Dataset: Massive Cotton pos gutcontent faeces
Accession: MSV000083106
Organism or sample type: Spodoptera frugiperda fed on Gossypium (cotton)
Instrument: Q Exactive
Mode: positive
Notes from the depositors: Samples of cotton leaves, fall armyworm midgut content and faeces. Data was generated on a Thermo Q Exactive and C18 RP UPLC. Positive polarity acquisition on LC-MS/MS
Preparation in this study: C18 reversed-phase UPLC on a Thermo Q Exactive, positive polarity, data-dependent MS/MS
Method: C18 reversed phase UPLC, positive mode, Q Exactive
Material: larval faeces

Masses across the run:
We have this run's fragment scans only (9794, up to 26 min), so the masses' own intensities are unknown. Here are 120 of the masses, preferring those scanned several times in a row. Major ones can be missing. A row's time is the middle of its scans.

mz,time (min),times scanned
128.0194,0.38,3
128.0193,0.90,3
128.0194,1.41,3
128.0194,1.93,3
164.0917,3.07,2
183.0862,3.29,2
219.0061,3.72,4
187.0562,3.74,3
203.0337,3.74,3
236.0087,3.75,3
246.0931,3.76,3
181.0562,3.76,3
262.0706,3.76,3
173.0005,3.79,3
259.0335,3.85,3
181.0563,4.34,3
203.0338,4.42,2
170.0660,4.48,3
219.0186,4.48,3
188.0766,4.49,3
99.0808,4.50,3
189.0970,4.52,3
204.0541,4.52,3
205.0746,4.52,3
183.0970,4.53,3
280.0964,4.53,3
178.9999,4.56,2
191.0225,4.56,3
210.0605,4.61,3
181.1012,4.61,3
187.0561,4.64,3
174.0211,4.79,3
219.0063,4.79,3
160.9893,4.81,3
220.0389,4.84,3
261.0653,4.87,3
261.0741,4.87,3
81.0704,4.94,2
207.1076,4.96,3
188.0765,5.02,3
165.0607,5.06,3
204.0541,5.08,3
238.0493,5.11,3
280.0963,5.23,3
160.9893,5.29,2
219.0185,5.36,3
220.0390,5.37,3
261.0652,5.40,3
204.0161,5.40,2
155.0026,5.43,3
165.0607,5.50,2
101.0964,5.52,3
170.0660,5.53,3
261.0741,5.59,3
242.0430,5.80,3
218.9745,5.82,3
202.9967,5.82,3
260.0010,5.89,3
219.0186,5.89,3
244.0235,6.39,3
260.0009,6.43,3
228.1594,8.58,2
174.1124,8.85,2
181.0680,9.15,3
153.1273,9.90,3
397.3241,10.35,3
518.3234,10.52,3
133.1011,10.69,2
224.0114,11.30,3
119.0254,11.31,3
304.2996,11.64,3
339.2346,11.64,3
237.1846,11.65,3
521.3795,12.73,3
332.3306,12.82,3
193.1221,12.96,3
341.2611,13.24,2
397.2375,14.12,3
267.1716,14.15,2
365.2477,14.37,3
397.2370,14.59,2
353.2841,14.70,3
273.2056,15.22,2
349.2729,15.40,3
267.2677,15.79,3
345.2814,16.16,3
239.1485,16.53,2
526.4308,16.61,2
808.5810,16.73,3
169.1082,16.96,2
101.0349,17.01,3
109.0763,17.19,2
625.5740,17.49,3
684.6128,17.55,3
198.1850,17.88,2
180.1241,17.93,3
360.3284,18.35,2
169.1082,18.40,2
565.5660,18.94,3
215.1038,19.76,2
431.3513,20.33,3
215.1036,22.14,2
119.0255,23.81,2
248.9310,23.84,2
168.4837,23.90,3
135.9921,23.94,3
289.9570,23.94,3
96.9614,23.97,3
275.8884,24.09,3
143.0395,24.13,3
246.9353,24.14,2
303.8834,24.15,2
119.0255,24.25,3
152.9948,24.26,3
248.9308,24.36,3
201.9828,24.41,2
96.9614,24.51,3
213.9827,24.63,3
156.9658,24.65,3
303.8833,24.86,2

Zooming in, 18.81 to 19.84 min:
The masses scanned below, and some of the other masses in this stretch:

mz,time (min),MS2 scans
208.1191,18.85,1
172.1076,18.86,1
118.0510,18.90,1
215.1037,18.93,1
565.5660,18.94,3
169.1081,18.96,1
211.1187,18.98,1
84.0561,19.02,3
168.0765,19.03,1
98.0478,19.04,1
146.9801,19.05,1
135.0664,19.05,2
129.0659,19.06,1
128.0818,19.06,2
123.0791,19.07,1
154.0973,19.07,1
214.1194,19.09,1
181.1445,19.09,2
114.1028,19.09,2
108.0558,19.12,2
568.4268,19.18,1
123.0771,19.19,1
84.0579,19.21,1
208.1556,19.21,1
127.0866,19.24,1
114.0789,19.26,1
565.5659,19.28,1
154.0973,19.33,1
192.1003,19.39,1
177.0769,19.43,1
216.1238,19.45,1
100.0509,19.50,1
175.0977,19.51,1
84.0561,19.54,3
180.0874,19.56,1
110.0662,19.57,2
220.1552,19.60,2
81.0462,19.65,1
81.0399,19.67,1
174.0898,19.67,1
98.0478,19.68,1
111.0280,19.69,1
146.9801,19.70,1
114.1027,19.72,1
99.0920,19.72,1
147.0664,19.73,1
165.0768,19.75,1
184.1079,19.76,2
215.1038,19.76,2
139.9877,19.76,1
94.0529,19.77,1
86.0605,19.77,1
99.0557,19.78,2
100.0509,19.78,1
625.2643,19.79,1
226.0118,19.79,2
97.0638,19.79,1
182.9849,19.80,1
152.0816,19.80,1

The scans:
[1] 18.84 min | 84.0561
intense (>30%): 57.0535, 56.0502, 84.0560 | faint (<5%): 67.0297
Likely formula C3H5N3 ([M+H]+, ion C3H6N3+).

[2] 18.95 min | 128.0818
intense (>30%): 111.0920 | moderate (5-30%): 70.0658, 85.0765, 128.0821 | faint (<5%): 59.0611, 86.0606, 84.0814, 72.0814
Ion formula probably C5H10N3O+. Much of the strong signal is not assigned to this ion.

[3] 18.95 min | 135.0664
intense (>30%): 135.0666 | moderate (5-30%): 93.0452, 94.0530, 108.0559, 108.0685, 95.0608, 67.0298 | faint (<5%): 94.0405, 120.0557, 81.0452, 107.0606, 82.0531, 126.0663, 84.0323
Ion formula C6H7N4+; adduct and structure open.
Peaks: 67.0298 = C3H3N2+ loss of C3H4N2; 81.0452 = C4H5N2+ loss of C2H2N2; 93.0452 = C5H5N2+ loss of CH2N2; 94.0405 = C4H4N3+ loss of C2H3N; 94.0530 = C5H6N2+•; 95.0608 = C5H7N2+ loss of CN2; 108.0559 = C5H6N3+ loss of HCN; 135.0666 = C6H7N4+ (precursor)

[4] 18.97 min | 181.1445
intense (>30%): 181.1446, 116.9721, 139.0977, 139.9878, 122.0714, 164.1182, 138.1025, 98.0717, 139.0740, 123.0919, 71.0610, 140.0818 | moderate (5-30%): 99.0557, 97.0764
Ion formula probably C9H17N4+.
Peaks: 71.0610 = C3H7N2+ loss of C6H10N2; 97.0764 = C5H9N2+ loss of C4H8N2; 98.0717 = C4H8N3+ loss of C5H9N; 122.0714 = C6H8N3+ loss of C3H9N; 123.0919 = C7H11N2+ loss of C2H6N2; 138.1025 = C7H12N3+ loss of C2H5N; 139.0977 = C6H11N4+ loss of C3H6; 164.1182 = C9H14N3+ loss of NH3; 181.1446 = C9H17N4+ (precursor)

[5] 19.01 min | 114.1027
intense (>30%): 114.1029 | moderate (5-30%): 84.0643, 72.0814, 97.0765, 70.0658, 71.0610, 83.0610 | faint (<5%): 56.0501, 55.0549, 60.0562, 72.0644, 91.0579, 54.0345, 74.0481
Ion formula C5H12N3+; adduct and structure open.
Peaks: 54.0345 = C3H4N+ loss of C2H8N2; 55.0549 = C4H7+ loss of CH5N3; 56.0501 = C3H6N+ loss of C2H6N2; 70.0658 = C4H8N+ loss of CH4N2; 71.0610 = C3H7N2+ loss of C2H5N; 72.0814 = C4H10N+ loss of CH2N2; 83.0610 = C4H7N2+ loss of CH5N; 97.0765 = C5H9N2+ loss of NH3; 114.1029 = C5H12N3+ (precursor)

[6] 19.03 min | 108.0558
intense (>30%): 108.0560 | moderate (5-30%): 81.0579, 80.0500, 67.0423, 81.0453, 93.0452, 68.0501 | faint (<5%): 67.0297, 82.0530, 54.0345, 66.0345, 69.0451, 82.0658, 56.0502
Likely formula C5H5N3 ([M+H]+, ion C5H6N3+).

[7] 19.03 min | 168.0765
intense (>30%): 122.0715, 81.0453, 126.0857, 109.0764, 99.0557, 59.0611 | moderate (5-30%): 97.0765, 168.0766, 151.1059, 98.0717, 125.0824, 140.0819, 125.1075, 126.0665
Likely formula C7H9N3O2 ([M+H]+, ion C7H10N3O2+).
Peaks: 59.0611 = C2H7N2+ loss of C5H3NO2; 81.0453 = C4H5N2+ loss of C3H5NO2; 97.0765 = C5H9N2+ loss of C2HNO2; 98.0717 = C4H8N3+ loss of C3H2O2; 99.0557 = C4H7N2O+ loss of C3H3NO; 109.0764 = C6H9N2+ loss of CHNO2; 122.0715 = C6H8N3+ loss of CH2O2; 126.0665 = C5H8N3O+ loss of C2H2O; 140.0819 = C6H10N3O+ loss of CO; 168.0766 = C7H10N3O2+ (precursor)
Possible structures for C7H9N3O2 [M+H]+ (probability): 2-(4-amino-2-methylpyrimidin-5-yl)acetic acid, Cc1ncc(CC(=O)O)c(N)n1: 17%; Spinacine, O=C(O)C1Cc2[nH]cnc2CN1: 5%; none of these: 78%

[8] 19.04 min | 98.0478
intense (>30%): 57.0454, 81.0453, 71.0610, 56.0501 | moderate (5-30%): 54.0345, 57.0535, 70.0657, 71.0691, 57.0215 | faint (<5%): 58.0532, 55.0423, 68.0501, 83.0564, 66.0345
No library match. No formula scored well. Low-mass fragments fit 81.0453 C4H5N2+, 57.0454 C2H5N2+, 56.0501 C3H6N+, 54.0345 C3H4N+.

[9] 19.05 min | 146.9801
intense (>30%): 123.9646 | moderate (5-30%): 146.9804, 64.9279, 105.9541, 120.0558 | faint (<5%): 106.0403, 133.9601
Likely magnesium adduct ion: MgC2H4N2O2Cl+.

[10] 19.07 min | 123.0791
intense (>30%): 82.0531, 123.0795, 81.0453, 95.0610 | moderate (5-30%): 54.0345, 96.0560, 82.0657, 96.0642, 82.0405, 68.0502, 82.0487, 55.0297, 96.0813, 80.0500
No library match. No formula scored well. Low-mass fragments fit 96.0560 C4H6N3+, 95.0610 C5H7N2+, 82.0657 C5H8N+, 82.0405 C3H4N3+, 81.0453 C4H5N2+, 80.0500 C5H6N+, 68.0502 C4H6N+, 55.0297 C2H3N2+, 54.0345 C3H4N+.

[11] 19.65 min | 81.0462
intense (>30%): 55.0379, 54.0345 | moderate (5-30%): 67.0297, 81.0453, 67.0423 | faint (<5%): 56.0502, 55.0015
Likely formula C4H4N2 ([M+H]+, ion C4H5N2+).

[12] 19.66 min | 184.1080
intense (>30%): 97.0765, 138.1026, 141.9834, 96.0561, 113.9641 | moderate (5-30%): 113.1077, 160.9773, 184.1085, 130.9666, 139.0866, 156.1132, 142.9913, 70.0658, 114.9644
Likely formula C8H13N3O2 ([M+H]+, ion C8H14N3O2+).
Peaks: 70.0658 = C4H8N+ loss of C4H6N2O2; 96.0561 = C4H6N3+ loss of C4H8O2; 97.0765 = C5H9N2+ loss of C3H5NO2; 113.1077 = C6H13N2+ loss of C2HNO2; 138.1026 = C7H12N3+ loss of CH2O2; 139.0866 = C7H11N2O+ loss of CH3NO; 156.1132 = C7H14N3O+ loss of CO; 184.1085 = C8H14N3O2+ (precursor)

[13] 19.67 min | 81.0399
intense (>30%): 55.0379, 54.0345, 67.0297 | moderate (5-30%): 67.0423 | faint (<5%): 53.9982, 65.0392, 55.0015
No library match. No formula scored well.

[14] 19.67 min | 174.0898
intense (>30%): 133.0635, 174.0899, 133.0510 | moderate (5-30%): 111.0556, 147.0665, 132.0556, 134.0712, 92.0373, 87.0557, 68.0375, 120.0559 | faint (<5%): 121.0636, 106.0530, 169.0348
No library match. No formula scored well. Low-mass fragments fit 134.0712 C7H8N3+, 133.0510 C6H5N4+, 132.0556 C7H6N3+, 120.0559 C6H6N3+.

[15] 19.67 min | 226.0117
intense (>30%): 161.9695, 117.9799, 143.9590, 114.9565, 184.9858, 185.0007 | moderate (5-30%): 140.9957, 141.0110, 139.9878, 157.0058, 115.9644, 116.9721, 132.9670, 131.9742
Reads as inorganic or metal-containing ion.

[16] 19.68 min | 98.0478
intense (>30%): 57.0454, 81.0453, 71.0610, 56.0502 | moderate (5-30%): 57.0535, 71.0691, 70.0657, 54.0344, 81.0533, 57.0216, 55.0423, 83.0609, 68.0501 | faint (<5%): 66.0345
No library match. No formula scored well. Low-mass fragments fit 81.0453 C4H5N2+, 68.0501 C4H6N+, 57.0454 C2H5N2+, 56.0502 C3H6N+, 54.0344 C3H4N+.

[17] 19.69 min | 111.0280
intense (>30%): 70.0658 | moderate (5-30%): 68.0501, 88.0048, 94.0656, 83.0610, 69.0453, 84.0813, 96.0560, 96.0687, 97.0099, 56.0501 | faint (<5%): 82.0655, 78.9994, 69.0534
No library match. No formula scored well. Low-mass fragments fit 56.0501 C3H6N+.

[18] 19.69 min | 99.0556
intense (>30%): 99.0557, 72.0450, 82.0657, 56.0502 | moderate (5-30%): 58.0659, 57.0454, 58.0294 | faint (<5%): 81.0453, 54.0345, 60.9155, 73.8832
Likely formula C4H6N2O ([M+H]+, ion C4H7N2O+).
Peaks: 54.0345 = C3H4N+ loss of CH3NO; 56.0502 = C3H6N+ loss of HNCO; 57.0454 = C2H5N2+ loss of C2H2O; 58.0294 = C2H4NO+ loss of C2H3N; 72.0450 = C3H6NO+ loss of HCN; 81.0453 = C4H5N2+ loss of H2O; 99.0557 = C4H7N2O+ (precursor)

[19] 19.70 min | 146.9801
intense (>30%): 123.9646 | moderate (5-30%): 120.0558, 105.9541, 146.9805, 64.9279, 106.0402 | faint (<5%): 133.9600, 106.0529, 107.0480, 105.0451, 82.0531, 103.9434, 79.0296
Likely magnesium adduct ion: MgC2H4N2O2Cl+.

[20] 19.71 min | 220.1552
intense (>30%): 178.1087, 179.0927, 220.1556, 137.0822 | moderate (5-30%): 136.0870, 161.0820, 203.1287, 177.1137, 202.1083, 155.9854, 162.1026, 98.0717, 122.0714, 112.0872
Ion formula probably C11H18N5+.
Peaks: 98.0717 = C4H8N3+ loss of C7H10N2; 112.0872 = C5H10N3+ loss of C6H8N2; 122.0714 = C6H8N3+ loss of C5H10N2; 136.0870 = C7H10N3+ loss of C4H8N2; 137.0822 = C6H9N4+ loss of C5H9N; 161.0820 = C8H9N4+ loss of C3H9N; 162.1026 = C9H12N3+ loss of C2H6N2; 178.1087 = C8H12N5+ loss of C3H6; 220.1556 = C11H18N5+ (precursor)

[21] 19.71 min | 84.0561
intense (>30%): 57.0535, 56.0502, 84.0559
Likely formula C3H5N3 ([M+H]+, ion C3H6N3+).

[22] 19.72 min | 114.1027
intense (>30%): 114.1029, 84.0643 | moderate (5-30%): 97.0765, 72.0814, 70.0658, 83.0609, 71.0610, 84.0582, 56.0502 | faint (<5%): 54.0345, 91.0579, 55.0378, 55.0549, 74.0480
Ion formula C5H12N3+; adduct and structure open.
Peaks: 54.0345 = C3H4N+ loss of C2H8N2; 55.0549 = C4H7+ loss of CH5N3; 56.0502 = C3H6N+ loss of C2H6N2; 70.0658 = C4H8N+ loss of CH4N2; 71.0610 = C3H7N2+ loss of C2H5N; 72.0814 = C4H10N+ loss of CH2N2; 83.0609 = C4H7N2+ loss of CH5N; 97.0765 = C5H9N2+ loss of NH3; 114.1029 = C5H12N3+ (precursor)

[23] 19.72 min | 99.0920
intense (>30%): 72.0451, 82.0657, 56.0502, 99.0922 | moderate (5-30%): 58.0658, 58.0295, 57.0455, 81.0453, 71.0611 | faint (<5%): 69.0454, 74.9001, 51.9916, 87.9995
Ion formula C5H11N2+; adduct and structure open.
Peaks: 56.0502 = C3H6N+ loss of C2H5N; 57.0455 = C2H5N2+ loss of C3H6; 58.0658 = C3H8N+ loss of C2H3N; 69.0454 = C3H5N2+ loss of C2H6; 71.0611 = C3H7N2+ loss of C2H4; 82.0657 = C5H8N+ loss of NH3; 99.0922 = C5H11N2+ (precursor)

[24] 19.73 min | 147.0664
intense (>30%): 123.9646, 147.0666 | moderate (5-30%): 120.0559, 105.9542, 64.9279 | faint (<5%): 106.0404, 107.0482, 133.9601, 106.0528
Ion formula C7H7N4+; adduct and structure open. A better scan would help confirm this. Much of the strong signal is not assigned to this ion.

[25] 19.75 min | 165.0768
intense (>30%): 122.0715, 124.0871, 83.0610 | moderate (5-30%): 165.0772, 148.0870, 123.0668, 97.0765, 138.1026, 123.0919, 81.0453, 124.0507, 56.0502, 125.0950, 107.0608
Likely formula C7H8N4O ([M+H]+, ion C7H9N4O+).
Peaks: 56.0502 = C3H6N+ loss of C4H3N3O; 81.0453 = C4H5N2+ loss of C3H4N2O; 83.0610 = C4H7N2+ loss of C3H2N2O; 97.0765 = C5H9N2+ loss of C2N2O; 107.0608 = C6H7N2+ loss of CH2N2O; 122.0715 = C6H8N3+ loss of HNCO; 123.0668 = C5H7N4+ loss of C2H2O; 124.0507 = C5H6N3O+ loss of C2H3N; 165.0772 = C7H9N4O+ (precursor)

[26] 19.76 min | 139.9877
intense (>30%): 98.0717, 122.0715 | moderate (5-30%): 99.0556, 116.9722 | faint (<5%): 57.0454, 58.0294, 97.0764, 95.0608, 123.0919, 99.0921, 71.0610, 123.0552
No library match. No formula scored well.

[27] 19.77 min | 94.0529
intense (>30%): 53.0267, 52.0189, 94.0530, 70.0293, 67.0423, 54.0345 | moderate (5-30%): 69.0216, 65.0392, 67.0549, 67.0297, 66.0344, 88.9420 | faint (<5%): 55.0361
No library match. No formula scored well. Neutral losses: HCN to 67.0423. Low-mass fragments fit 67.0297 C3H3N2+, 66.0344 C4H4N+, 65.0392 C5H5+, 54.0345 C3H4N+, 52.0189 C3H2N+.

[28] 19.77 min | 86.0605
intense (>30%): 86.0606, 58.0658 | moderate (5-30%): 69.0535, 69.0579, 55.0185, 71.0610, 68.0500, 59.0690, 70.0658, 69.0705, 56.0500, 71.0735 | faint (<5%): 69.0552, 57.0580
Likely formula C4H7NO ([M+H]+, ion C4H8NO+).
Peaks: 55.0185 = C3H3O+ loss of CH5N; 56.0500 = C3H6N+ loss of CH2O; 58.0658 = C3H8N+ loss of CO; 68.0500 = C4H6N+ loss of H2O; 86.0606 = C4H8NO+ (precursor)

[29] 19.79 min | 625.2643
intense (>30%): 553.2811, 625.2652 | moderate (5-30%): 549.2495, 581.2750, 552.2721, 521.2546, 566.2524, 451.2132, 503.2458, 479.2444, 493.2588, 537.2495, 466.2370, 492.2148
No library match. Ranked ion formulas (unconfirmed): C34H41O11+, score 0.88. If right, neutral C34H40O11, [M+H]+. Under C34H41O11+: peaks explained: 581.2750 C33H41O9+, 553.2811 C32H41O8+, 549.2495 C32H37O8+, 537.2495 C31H37O8+, 521.2546 C31H37O7+, 503.2458 C31H35O6+, 493.2588 C30H37O6+, 479.2444 C29H35O6+, 451.2132 C27H31O6+.

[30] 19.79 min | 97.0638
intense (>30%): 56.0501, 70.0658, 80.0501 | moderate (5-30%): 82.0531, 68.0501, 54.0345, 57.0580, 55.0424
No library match. No formula scored well. Low-mass fragments fit 68.0501 C4H6N+, 56.0501 C3H6N+, 54.0345 C3H4N+.

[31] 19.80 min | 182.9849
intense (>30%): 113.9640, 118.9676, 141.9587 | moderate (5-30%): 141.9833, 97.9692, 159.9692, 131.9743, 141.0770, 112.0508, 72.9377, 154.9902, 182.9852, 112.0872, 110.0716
Likely iron adduct ion: FeC5H7N2O2+.

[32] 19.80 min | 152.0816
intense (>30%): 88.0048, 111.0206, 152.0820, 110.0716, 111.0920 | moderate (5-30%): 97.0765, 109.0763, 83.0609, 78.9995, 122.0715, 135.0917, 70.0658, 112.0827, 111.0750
Ion formula C7H10N3O+; adduct and structure open. A better scan would help confirm this.

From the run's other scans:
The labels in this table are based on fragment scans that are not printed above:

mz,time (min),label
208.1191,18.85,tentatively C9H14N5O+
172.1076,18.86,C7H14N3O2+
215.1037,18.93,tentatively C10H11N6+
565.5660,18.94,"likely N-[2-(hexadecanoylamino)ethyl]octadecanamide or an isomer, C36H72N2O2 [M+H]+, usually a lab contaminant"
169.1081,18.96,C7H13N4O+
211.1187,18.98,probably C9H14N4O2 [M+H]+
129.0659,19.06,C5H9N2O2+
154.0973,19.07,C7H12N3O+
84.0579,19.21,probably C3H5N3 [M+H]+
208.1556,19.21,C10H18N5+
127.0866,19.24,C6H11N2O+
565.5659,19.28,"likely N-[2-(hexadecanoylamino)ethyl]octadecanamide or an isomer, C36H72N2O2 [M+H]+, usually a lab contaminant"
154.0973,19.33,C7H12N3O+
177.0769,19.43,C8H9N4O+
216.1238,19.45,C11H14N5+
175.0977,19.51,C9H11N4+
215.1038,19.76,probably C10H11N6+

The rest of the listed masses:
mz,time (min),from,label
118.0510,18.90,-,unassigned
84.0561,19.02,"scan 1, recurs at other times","probably C3H5N3 [M+H]+ (perhaps background, or a peak's tail)"
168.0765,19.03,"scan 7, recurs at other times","probably C7H9N3O2 [M+H]+ (perhaps background, or a peak's tail)"
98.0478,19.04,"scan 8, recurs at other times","unassigned (perhaps background, or a peak's tail)"
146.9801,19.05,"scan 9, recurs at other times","probably a magnesium adduct ion (perhaps background, or a peak's tail)"
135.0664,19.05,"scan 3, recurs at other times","C6H7N4+ (perhaps background, or a peak's tail)"
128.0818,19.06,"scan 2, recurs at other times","tentatively C5H10N3O+ (the spectrum may be mixed) (perhaps background, or a peak's tail)"
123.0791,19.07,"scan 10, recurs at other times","unassigned (perhaps background, or a peak's tail)"
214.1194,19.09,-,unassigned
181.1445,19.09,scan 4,tentatively C9H17N4+
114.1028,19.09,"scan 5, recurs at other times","C5H12N3+ (perhaps background, or a peak's tail)"
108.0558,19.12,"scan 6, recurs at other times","probably C5H5N3 [M+H]+ (perhaps background, or a peak's tail)"
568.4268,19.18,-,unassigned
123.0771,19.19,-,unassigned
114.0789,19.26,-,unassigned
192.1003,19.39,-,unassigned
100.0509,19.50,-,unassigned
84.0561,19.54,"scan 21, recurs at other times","probably C3H5N3 [M+H]+ (perhaps background, or a peak's tail)"
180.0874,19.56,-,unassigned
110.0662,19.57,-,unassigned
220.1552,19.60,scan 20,tentatively C11H18N5+
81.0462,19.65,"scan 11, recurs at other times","probably C4H4N2 [M+H]+ (perhaps background, or a peak's tail)"
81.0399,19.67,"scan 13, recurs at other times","unassigned (perhaps background, or a peak's tail)"
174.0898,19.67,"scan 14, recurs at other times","unassigned (perhaps background, or a peak's tail)"
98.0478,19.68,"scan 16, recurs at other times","unassigned (perhaps background, or a peak's tail)"
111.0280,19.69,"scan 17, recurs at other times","unassigned (perhaps background, or a peak's tail)"
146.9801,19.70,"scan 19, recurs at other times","probably a magnesium adduct ion (perhaps background, or a peak's tail)"
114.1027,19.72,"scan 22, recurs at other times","C5H12N3+ (perhaps background, or a peak's tail)"
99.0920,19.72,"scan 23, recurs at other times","C5H11N2+ (perhaps background, or a peak's tail)"
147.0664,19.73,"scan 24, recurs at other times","probably C7H7N4+ (the spectrum may be mixed) (perhaps background, or a peak's tail)"
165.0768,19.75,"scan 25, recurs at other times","probably C7H8N4O [M+H]+ (perhaps background, or a peak's tail)"
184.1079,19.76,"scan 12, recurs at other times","probably C8H13N3O2 [M+H]+ (perhaps background, or a peak's tail)"
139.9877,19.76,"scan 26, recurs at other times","unassigned (perhaps background, or a peak's tail)"
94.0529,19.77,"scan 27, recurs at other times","unassigned (perhaps background, or a peak's tail)"
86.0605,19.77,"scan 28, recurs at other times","probably C4H7NO [M+H]+ (perhaps background, or a peak's tail)"
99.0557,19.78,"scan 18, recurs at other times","probably C4H6N2O [M+H]+ (perhaps background, or a peak's tail)"
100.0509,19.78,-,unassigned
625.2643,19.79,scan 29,unassigned
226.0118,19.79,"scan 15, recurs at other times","probably an inorganic or metal-containing ion (perhaps background, or a peak's tail)"
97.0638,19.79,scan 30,unassigned
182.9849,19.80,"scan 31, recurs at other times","probably an iron adduct ion (perhaps background, or a peak's tail)"
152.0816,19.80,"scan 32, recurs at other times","probably C7H10N3O+ (perhaps background, or a peak's tail)"